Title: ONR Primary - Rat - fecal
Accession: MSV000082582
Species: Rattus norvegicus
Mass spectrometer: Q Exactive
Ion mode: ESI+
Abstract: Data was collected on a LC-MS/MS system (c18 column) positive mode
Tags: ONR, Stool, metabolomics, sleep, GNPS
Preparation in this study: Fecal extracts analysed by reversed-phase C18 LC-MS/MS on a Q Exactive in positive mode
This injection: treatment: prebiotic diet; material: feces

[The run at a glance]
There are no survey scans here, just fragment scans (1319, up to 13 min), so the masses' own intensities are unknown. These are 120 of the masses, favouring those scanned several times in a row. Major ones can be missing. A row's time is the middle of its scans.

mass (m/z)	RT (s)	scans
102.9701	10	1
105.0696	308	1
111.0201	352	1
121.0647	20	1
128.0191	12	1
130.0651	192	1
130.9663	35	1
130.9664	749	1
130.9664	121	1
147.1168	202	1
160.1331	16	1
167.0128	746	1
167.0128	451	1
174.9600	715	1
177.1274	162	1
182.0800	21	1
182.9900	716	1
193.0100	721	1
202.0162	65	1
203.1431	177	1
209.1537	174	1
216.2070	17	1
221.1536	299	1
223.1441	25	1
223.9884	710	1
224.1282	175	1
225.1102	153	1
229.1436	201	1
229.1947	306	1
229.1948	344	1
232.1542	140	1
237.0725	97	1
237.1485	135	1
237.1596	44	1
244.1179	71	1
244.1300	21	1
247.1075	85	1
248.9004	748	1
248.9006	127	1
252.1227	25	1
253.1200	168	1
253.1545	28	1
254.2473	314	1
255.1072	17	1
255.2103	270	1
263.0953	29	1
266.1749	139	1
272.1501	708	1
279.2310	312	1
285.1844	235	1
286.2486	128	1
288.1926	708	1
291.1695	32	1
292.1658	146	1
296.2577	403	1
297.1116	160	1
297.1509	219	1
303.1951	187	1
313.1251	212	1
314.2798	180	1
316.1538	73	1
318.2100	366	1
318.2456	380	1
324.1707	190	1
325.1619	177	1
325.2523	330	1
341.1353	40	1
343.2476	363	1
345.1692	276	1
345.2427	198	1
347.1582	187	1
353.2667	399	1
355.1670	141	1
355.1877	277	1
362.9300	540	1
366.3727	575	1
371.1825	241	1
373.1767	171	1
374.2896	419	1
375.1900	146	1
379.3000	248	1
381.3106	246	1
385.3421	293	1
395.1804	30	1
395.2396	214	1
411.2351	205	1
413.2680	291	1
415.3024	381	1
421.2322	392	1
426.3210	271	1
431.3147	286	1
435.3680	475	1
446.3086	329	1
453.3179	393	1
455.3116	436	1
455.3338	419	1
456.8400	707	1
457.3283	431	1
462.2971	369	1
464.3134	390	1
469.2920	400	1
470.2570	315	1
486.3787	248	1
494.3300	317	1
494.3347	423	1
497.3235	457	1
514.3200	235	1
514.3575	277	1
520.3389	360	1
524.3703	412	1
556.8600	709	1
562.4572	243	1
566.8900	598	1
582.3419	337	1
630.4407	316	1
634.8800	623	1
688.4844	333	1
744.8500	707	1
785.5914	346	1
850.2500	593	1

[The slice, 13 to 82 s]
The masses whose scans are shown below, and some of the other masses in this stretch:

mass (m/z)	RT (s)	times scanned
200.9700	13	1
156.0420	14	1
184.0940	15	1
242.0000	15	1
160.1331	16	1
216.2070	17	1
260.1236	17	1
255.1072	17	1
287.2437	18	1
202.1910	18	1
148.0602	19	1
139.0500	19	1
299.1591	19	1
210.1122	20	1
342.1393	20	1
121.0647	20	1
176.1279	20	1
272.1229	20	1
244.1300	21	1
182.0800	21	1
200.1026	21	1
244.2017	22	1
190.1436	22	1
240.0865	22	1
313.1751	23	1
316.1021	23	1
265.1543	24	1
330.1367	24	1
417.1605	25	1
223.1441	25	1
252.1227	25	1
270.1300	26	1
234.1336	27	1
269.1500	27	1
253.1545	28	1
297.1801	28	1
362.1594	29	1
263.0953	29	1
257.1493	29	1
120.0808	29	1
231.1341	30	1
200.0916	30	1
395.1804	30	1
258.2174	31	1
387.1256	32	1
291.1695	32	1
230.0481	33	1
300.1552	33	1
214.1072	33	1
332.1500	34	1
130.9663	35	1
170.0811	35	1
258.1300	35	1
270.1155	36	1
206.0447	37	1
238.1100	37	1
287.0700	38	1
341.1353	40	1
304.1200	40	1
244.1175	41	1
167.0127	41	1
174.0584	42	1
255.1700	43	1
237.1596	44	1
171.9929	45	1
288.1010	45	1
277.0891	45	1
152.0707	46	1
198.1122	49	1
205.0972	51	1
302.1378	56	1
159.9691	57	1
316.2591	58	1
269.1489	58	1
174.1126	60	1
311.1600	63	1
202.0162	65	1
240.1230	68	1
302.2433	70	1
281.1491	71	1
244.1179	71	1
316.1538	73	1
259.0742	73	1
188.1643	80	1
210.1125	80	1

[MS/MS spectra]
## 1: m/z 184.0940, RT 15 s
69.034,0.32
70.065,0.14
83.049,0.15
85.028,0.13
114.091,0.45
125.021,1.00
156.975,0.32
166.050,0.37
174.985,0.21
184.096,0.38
Likely formula C7H15NO3 ([M+Na]+, ion C7H15NNaO3+). Another ion of the same compound would help confirm this. Estimated probability 0.72.
Peaks: 184.096 = C7H15NNaO3+ precursor; 125.021 = C4H6NaO3+ (loss of C3H9N); 114.091 = C6H12NO+ (loss of CH3NaO2); 85.028 = C4H5O2+; 83.049 = C5H7O+; 70.065 = C4H8N+; 69.034 = C4H5O+

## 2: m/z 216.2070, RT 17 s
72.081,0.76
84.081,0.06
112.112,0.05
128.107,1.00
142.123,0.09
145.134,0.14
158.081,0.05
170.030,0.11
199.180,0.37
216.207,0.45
Likely formula C11H25N3O ([M+H]+, ion C11H26N3O+). Estimated probability 0.99. Likely class: Carboximidic acids and derivatives.
Peaks: 216.207 = C11H26N3O+ precursor; 199.180 = C11H23N2O+ (loss of NH3); 145.134 = C7H17N2O+ (loss of C4H9N); 142.123 = C8H16NO+ (loss of C3H10N2); 128.107 = C7H14NO+ (loss of C4H12N2); 112.112 = C7H14N+; 84.081 = C5H10N+; 72.081 = C4H10N+
Structure candidates for C11H25N3O [M+H]+, most likely first: CCCC(=O)NCCCNCCCCN (in silico) (0.11); N-[3-(4-aminobutylamino)propyl]-2-methylpropanamide, CC(C)C(=O)NCCCNCCCCN (in silico) (0.04); something else (0.85)

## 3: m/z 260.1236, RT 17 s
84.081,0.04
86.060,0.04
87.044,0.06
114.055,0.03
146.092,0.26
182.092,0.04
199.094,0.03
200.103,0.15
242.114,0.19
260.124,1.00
Composition C10H18N3O5+; not identified further. Estimated probability 0.98.
Peaks: 260.124 = C10H18N3O5+ precursor; 242.114 = C10H16N3O4+ (loss of H2O); 200.103 = C8H14N3O3+ (loss of C2H4O2); 182.092 = C8H12N3O2+ (loss of C2H6O3); 146.092 = C5H12N3O2+; 114.055 = C5H8NO2+; 87.044 = C4H7O2+; 86.060 = C4H8NO+; 84.081 = C5H10N+

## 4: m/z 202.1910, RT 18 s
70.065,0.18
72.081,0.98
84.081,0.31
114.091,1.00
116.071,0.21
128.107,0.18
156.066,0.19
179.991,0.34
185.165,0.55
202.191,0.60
Likely formula C10H23N3O ([M+H]+, ion C10H24N3O+). Estimated probability 0.95.
Peaks: 202.191 = C10H24N3O+ precursor; 185.165 = C10H21N2O+ (loss of NH3); 128.107 = C7H14NO+ (loss of C3H10N2); 114.091 = C6H12NO+ (loss of C4H12N2); 84.081 = C5H10N+; 72.081 = C4H10N+; 70.065 = C4H8N+
Structure candidates for C10H23N3O [M+H]+, most likely first: N-[4-(4-aminobutylamino)butyl]acetamide, CC(=O)NCCCCNCCCCN (0.19); N-[3-(4-aminobutylamino)propyl]propanamide, CCC(=O)NCCCNCCCCN (in silico) (0.09); something else (0.72)

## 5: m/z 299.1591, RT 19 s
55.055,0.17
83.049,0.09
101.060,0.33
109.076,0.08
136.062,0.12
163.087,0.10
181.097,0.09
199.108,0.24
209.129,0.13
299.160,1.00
Formula C14H22N2O5 ([M+H]+), rings plus double bonds: 5. No structure assigned.
Peaks: 299.160 = C14H23N2O5+ precursor; 209.129 = C11H17N2O2+ (loss of C3H6O3); 199.108 = C9H15N2O3+; 181.097 = C9H13N2O2+; 163.087 = C9H11N2O+; 109.076 = C6H9N2+; 101.060 = C5H9O2+; 83.049 = C5H7O+; 55.055 = C4H7+

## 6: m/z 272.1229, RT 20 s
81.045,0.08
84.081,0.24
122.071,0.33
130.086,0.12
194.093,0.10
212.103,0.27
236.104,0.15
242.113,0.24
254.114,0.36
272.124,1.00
Composition C11H18N3O5+; not identified further. Estimated probability 0.98.
Peaks: 272.124 = C11H18N3O5+ precursor; 254.114 = C11H16N3O4+ (loss of H2O); 242.113 = C10H16N3O4+ (loss of CH2O); 236.104 = C11H14N3O3+ (loss of 2 H2O); 212.103 = C9H14N3O3+ (loss of C2H4O2); 194.093 = C9H12N3O2+ (loss of C2H6O3); 130.086 = C6H12NO2+; 122.071 = C6H8N3+; 84.081 = C5H10N+; 81.045 = C4H5N2+

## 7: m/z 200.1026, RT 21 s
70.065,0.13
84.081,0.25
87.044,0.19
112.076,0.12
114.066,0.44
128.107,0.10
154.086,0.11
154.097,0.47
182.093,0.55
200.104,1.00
Likely formula C8H13N3O3 ([M+H]+, ion C8H14N3O3+). Estimated probability 0.74.
Peaks: 200.104 = C8H14N3O3+ precursor; 182.093 = C8H12N3O2+ (loss of H2O); 154.097 = C7H12N3O+ (loss of CH2O2); 128.107 = C7H14NO+ (loss of CN2O2); 114.066 = C4H8N3O+ (loss of C4H6O2); 112.076 = C6H10NO+ (loss of C2H4N2O2); 87.044 = C4H7O2+; 84.081 = C5H10N+; 70.065 = C4H8N+

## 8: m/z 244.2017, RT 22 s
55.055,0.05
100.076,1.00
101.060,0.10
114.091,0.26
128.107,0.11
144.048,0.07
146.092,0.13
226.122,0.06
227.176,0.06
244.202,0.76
Composition C12H26N3O2+; not identified further. Estimated probability 0.99.
Peaks: 244.202 = C12H26N3O2+ precursor; 227.176 = C12H23N2O2+ (loss of NH3); 146.092 = C5H12N3O2+ (loss of C7H14); 128.107 = C7H14NO+; 114.091 = C6H12NO+; 101.060 = C5H9O2+; 100.076 = C5H10NO+; 55.055 = C4H7+

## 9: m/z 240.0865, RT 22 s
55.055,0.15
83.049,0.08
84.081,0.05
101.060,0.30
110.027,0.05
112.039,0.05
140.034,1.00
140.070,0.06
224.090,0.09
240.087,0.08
Likely formula C11H13NO5 ([M+H]+, ion C11H14NO5+). Estimated probability 0.96. Likely class: Pyridines and derivatives.
Peaks: 240.087 = C11H14NO5+ precursor; 140.070 = C7H10NO2+; 140.034 = C6H6NO3+; 112.039 = C5H6NO2+; 101.060 = C5H9O2+; 84.081 = C5H10N+; 83.049 = C5H7O+; 55.055 = C4H7+

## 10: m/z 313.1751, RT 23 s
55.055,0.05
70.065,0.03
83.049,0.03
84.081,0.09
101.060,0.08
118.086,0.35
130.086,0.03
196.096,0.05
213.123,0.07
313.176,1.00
Ion formula probably C15H25N2O5+. Estimated probability 0.50.
Peaks: 313.176 = C15H25N2O5+ precursor; 213.123 = C10H17N2O3+; 130.086 = C6H12NO2+; 118.086 = C5H12NO2+; 101.060 = C5H9O2+; 84.081 = C5H10N+; 83.049 = C5H7O+; 70.065 = C4H8N+; 55.055 = C4H7+

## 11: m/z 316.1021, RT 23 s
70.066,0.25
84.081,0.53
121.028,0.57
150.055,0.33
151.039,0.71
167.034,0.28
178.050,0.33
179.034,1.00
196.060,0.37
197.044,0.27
Ion formula probably C13H18NO8+. Estimated probability 0.76.
Peaks: 197.044 = C9H9O5+; 196.060 = C9H10NO4+; 179.034 = C9H7O4+; 178.050 = C9H8NO3+; 167.034 = C8H7O4+; 151.039 = C8H7O3+; 150.055 = C8H8NO2+; 121.028 = C7H5O2+; 84.081 = C5H10N+; 70.066 = C4H8N+

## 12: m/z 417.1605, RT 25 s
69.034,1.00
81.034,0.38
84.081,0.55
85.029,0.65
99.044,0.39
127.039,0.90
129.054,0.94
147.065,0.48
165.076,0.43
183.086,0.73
Fragments with one fitting formula: 147.065 C6H11O4+, 129.054 C6H9O3+, 127.039 C6H7O3+, 99.044 C5H7O2+, 85.029 C4H5O2+, 84.081 C5H10N+, 81.034 C5H5O+, 69.034 C4H5O+. Often a marker: 84.081 (lysine or pipecolate immonium); isomers are possible. Formula candidates: C16H25N4O9+, score 0.36.

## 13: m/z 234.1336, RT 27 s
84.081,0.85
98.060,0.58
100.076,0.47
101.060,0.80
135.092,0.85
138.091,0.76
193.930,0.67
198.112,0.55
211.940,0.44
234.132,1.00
Losses from the precursor: 2 H2O to 198.112. Fragments with one fitting formula: 135.092 C8H11N2+, 101.060 C5H9O2+, 100.076 C5H10NO+, 98.060 C5H8NO+, 84.081 C5H10N+. Often a marker: 84.081 (lysine or pipecolate immonium); isomers are possible.

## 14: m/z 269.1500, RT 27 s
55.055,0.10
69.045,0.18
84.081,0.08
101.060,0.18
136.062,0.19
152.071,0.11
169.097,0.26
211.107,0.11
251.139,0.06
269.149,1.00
Losses from the precursor: H2O to 251.139. Fragments with one fitting formula: 169.097 C8H13N2O2+, 152.071 C8H10NO2+, 136.062 C5H6N5+, 101.060 C5H9O2+, 84.081 C5H10N+, 69.045 C3H5N2+, 55.055 C4H7+. Often a marker: 136.062 (protonated adenine), 84.081 (lysine or pipecolate immonium); isomers are possible.

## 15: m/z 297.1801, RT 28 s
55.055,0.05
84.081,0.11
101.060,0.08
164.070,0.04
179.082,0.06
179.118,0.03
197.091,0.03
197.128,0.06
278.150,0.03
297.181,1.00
Ion C15H25N2O4+; neutral C15H24N2O4, RDBE 5; structure open.
Peaks: 297.181 = C15H25N2O4+ precursor; 197.128 = C10H17N2O2+; 197.091 = C9H13N2O3+; 179.118 = C10H15N2O+; 179.082 = C9H11N2O2+; 164.070 = C9H10NO2+; 101.060 = C5H9O2+; 84.081 = C5H10N+; 55.055 = C4H7+

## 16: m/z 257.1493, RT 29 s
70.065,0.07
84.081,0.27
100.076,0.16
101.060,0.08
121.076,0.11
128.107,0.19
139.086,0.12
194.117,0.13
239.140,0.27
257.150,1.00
Ion formula probably C12H21N2O4+. Estimated probability 0.53.
Peaks: 257.150 = C12H21N2O4+ precursor; 239.140 = C12H19N2O3+ (loss of H2O); 194.117 = C11H16NO2+ (loss of CH5NO2); 139.086 = C7H11N2O+; 128.107 = C7H14NO+; 121.076 = C7H9N2+; 101.060 = C5H9O2+; 100.076 = C5H10NO+; 84.081 = C5H10N+; 70.065 = C4H8N+

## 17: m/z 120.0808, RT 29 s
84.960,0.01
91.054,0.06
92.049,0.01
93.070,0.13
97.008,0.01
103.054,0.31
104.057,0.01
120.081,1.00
Composition C8H10N+; not identified further. Estimated probability 1.00.
Peaks: 120.081 = C8H10N+ precursor; 103.054 = C8H7+ (loss of NH3); 93.070 = C7H9+ (loss of HCN); 91.054 = C7H7+ (loss of CH3N)

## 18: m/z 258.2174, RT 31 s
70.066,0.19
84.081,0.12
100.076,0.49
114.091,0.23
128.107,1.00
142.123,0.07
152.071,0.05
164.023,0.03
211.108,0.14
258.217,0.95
Ion formula probably C13H28N3O2+. Estimated probability 0.78.
Peaks: 258.217 = C13H28N3O2+ precursor; 142.123 = C8H16NO+; 128.107 = C7H14NO+; 114.091 = C6H12NO+; 100.076 = C5H10NO+; 84.081 = C5H10N+; 70.066 = C4H8N+

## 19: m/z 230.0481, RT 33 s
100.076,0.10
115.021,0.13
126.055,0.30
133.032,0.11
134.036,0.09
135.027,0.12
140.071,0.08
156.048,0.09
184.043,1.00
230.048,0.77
Ion formula probably C9H12NO4S+. Estimated probability 0.77.
Peaks: 230.048 = C9H12NO4S+ precursor; 184.043 = C8H10NO2S+ (loss of CH2O2); 156.048 = C7H10NOS+ (loss of C2H2O3); 140.071 = C7H10NO2+ (loss of C2H2O2S); 133.032 = C5H9O2S+ (loss of C4H3NO2); 126.055 = C6H8NO2+; 115.021 = C5H7OS+; 100.076 = C5H10NO+

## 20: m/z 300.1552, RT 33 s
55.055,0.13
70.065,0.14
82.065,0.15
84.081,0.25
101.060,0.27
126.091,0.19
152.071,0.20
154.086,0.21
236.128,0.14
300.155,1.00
Ion formula probably C13H22N3O5+. Another ion of the same compound would help confirm this. Estimated probability 0.84.
Peaks: 300.155 = C13H22N3O5+ precursor; 154.086 = C8H12NO2+; 152.071 = C8H10NO2+; 126.091 = C7H12NO+; 101.060 = C5H9O2+; 84.081 = C5H10N+; 82.065 = C5H8N+; 70.065 = C4H8N+; 55.055 = C4H7+

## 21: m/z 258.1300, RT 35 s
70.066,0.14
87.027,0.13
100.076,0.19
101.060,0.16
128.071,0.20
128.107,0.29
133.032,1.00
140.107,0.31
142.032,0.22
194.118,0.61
Ion formula probably C10H21NNaO5+. Another ion of the same compound would help confirm this.

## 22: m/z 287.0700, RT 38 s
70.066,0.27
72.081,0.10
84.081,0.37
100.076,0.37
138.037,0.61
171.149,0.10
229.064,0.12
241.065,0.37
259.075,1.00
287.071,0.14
Composition C11H15N2O5S+; not identified further. A better scan would help confirm this. Estimated probability 0.93.
Peaks: 287.071 = C11H15N2O5S+ precursor; 259.075 = C10H15N2O4S+ (loss of CO); 241.065 = C10H13N2O3S+ (loss of CH2O2); 229.064 = C9H13N2O3S+ (loss of C2H2O2); 138.037 = C7H8NS+; 100.076 = C5H10NO+; 84.081 = C5H10N+; 72.081 = C4H10N+; 70.066 = C4H8N+

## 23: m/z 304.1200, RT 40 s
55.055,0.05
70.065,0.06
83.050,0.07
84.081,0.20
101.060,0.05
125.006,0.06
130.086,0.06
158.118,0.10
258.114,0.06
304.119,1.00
Fragments with one fitting formula: 158.118 C8H16NO2+, 130.086 C6H12NO2+, 101.060 C5H9O2+, 84.081 C5H10N+, 83.050 C5H7O+, 70.065 C4H8N+, 55.055 C4H7+. Often a marker: 84.081 (lysine or pipecolate immonium), 70.065 (proline immonium); isomers are possible. Formula candidates: C13H22NO5S+, score 0.16.

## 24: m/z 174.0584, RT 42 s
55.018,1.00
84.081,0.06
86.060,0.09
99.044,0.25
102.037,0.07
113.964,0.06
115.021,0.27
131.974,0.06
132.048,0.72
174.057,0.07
Ion formula probably C7H12NO2S+. Estimated probability 0.78.
Peaks: 174.057 = C7H12NO2S+ precursor; 132.048 = C5H10NOS+ (loss of C2H2O); 115.021 = C5H7OS+ (loss of C2H5NO); 102.037 = C4H8NS+ (loss of C3H4O2); 99.044 = C5H7O2+ (loss of C2H5NS); 86.060 = C4H8NO+ (loss of C3H4OS); 84.081 = C5H10N+ (loss of C2H2O2S); 55.018 = C3H3O+
Structure candidates for C7H11NO2S [M+H]+, most likely first: S-(2-acetamidoethyl) prop-2-enethioate, C=CC(=O)SCCNC(C)=O (0.23); something else (0.77)

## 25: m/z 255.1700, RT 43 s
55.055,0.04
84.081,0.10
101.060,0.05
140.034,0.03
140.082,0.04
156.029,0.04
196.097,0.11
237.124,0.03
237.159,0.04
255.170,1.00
Ion formula probably C13H23N2O3+. Estimated probability 0.65.
Peaks: 255.170 = C13H23N2O3+ precursor; 237.159 = C13H21N2O2+ (loss of H2O); 196.097 = C10H14NO3+ (loss of C3H9N); 140.034 = C6H6NO3+; 101.060 = C5H9O2+; 84.081 = C5H10N+; 55.055 = C4H7+

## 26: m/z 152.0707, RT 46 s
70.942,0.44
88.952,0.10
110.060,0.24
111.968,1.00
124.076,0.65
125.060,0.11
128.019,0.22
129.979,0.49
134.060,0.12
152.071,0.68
Composition C8H10NO2+; not identified further. Another ion of the same compound would help confirm this.

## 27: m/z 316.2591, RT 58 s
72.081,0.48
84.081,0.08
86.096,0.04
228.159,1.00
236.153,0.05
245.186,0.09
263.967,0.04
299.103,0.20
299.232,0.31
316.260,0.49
Likely formula C16H33N3O3 ([M+H]+, ion C16H34N3O3+). Estimated probability 0.95.
Peaks: 316.260 = C16H34N3O3+ precursor; 299.232 = C16H31N2O3+ (loss of NH3); 245.186 = C12H25N2O3+ (loss of C4H9N); 228.159 = C12H22NO3+ (loss of C4H12N2); 84.081 = C5H10N+; 72.081 = C4H10N+
Structure candidates for C16H33N3O3 [M+H]+, most likely first: NCCCCNCCCNC(=O)CCCCCCCC(=O)O (in silico) (0.14); NCCCNCCCCNC(=O)CCCCCCCC(=O)O (in silico) (0.06); something else (0.80)

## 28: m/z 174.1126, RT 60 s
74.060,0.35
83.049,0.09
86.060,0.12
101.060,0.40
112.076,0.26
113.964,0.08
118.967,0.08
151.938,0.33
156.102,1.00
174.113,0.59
Likely formula C8H15NO3 ([M+H]+, ion C8H16NO3+). Estimated probability 0.82.
Peaks: 174.113 = C8H16NO3+ precursor; 156.102 = C8H14NO2+ (loss of H2O); 112.076 = C6H10NO+ (loss of C2H6O2); 101.060 = C5H9O2+ (loss of C3H7NO); 86.060 = C4H8NO+ (loss of C4H8O2); 83.049 = C5H7O+ (loss of C3H9NO2); 74.060 = C3H8NO+

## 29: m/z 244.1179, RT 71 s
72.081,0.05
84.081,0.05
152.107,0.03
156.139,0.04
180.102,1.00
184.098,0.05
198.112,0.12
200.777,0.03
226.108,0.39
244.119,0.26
Likely formula C11H17NO5 ([M+H]+, ion C11H18NO5+). Estimated probability 0.74.
Peaks: 244.119 = C11H18NO5+ precursor; 226.108 = C11H16NO4+ (loss of H2O); 198.112 = C10H16NO3+ (loss of CH2O2); 180.102 = C10H14NO2+ (loss of CH2O2 + H2O); 84.081 = C5H10N+; 72.081 = C4H10N+

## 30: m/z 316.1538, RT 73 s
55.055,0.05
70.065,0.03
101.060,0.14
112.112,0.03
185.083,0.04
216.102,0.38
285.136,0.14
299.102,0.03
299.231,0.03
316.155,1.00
Composition C18H22NO4+; not identified further. Estimated probability 0.98.
Peaks: 316.155 = C18H22NO4+ precursor; 285.136 = C17H19NO3+•; 216.102 = C13H14NO2+; 185.083 = C12H11NO+•; 112.112 = C7H14N+; 101.060 = C5H9O2+; 70.065 = C4H8N+; 55.055 = C4H7+

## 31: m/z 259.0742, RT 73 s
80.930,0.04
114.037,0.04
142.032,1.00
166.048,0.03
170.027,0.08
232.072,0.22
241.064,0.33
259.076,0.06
Likely formula C10H14N2O4S ([M+H]+, ion C10H15N2O4S+). Estimated probability 0.95. Likely class: Carboxylic acids and derivatives.
Peaks: 259.076 = C10H15N2O4S+ precursor; 241.064 = C10H13N2O3S+ (loss of H2O); 170.027 = C7H8NO2S+ (loss of C3H7NO2); 142.032 = C6H8NOS+

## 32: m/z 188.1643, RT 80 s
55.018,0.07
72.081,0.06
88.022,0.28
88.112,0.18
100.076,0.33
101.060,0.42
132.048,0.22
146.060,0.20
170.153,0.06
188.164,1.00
Likely formula C10H21NO2 ([M+H]+, ion C10H22NO2+). Estimated probability 0.94.
Peaks: 188.164 = C10H22NO2+ precursor; 170.153 = C10H20NO+ (loss of H2O); 101.060 = C5H9O2+ (loss of C5H13N); 100.076 = C5H10NO+ (loss of C5H12O); 88.112 = C5H14N+; 72.081 = C4H10N+; 55.018 = C3H3O+

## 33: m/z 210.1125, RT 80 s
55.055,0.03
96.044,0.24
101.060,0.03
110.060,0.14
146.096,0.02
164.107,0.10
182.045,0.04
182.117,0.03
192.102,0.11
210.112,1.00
Composition C11H16NO3+; not identified further. Estimated probability 1.00.
Peaks: 210.112 = C11H16NO3+ precursor; 192.102 = C11H14NO2+ (loss of H2O); 182.117 = C10H16NO2+ (loss of CO); 164.107 = C10H14NO+ (loss of CH2O2); 146.096 = C10H12N+ (loss of CH2O2 + H2O); 110.060 = C6H8NO+; 101.060 = C5H9O2+; 96.044 = C5H6NO+; 55.055 = C4H7+

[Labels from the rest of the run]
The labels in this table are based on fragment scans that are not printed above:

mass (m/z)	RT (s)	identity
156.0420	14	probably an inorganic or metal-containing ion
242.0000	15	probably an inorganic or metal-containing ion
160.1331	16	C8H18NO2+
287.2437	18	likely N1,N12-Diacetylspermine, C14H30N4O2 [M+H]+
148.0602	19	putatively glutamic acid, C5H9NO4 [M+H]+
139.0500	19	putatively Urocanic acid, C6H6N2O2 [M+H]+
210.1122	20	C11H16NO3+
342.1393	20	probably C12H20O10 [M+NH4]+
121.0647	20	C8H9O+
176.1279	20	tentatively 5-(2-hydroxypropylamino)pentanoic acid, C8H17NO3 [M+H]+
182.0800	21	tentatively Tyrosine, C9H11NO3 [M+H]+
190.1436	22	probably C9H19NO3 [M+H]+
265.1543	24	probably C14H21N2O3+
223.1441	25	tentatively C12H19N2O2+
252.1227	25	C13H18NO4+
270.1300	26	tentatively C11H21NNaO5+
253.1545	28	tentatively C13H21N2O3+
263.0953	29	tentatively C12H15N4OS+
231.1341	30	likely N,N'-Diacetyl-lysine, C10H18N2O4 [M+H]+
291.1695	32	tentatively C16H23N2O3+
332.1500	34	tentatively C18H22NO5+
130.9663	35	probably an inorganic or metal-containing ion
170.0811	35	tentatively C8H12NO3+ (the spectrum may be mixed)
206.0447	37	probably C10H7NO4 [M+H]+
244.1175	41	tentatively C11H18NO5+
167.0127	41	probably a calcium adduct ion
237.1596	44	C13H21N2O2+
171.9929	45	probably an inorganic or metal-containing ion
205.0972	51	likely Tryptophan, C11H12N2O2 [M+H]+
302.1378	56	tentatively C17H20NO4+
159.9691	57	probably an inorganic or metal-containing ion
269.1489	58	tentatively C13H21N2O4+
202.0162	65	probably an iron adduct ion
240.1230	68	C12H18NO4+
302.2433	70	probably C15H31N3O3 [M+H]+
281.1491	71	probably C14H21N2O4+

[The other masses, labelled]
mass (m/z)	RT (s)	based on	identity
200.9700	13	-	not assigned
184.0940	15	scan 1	probably C7H15NO3 [M+Na]+
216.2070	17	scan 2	probably C11H25N3O [M+H]+
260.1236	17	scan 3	C10H18N3O5+
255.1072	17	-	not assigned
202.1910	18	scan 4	probably C10H23N3O [M+H]+
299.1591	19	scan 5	probably C14H22N2O5 [M+H]+
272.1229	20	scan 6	C11H18N3O5+
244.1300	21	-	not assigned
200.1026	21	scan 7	probably C8H13N3O3 [M+H]+
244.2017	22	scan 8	C12H26N3O2+
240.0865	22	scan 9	probably C11H13NO5 [M+H]+
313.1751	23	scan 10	tentatively C15H25N2O5+
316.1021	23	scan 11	tentatively C13H18NO8+
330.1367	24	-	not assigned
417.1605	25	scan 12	not assigned
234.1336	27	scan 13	not assigned
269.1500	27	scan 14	not assigned
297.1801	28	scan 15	C15H25N2O4+
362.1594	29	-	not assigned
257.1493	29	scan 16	tentatively C12H21N2O4+
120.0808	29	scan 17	C8H10N+
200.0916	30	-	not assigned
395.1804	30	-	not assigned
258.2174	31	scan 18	tentatively C13H28N3O2+
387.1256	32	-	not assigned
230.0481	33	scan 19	tentatively C9H12NO4S+
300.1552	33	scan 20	tentatively C13H22N3O5+
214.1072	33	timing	probably [M+H-NH3]+ of the molecule that gives 231.1341 (likely N,N'-Diacetyl-lysine)
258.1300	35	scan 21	tentatively C10H21NNaO5+
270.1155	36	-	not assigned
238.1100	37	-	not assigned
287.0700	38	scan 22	probably C11H15N2O5S+
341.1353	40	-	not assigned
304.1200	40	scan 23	not assigned
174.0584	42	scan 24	tentatively C7H12NO2S+
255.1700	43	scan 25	tentatively C13H23N2O3+
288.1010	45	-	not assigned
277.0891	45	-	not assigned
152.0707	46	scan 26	probably C8H10NO2+
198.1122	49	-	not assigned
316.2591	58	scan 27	probably C16H33N3O3 [M+H]+
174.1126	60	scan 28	probably C8H15NO3 [M+H]+
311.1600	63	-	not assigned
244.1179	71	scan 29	probably C11H17NO5 [M+H]+
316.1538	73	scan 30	C18H22NO4+
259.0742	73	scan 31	probably C10H14N2O4S [M+H]+
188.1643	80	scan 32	probably C10H21NO2 [M+H]+
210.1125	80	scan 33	C11H16NO3+

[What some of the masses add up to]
- At 30 s, 2 masses probably come from one molecule, likely N,N'-Diacetyl-lysine (C10H18N2O4): 231.1341 [M+H]+ and 214.1072 [M+H-NH3]+.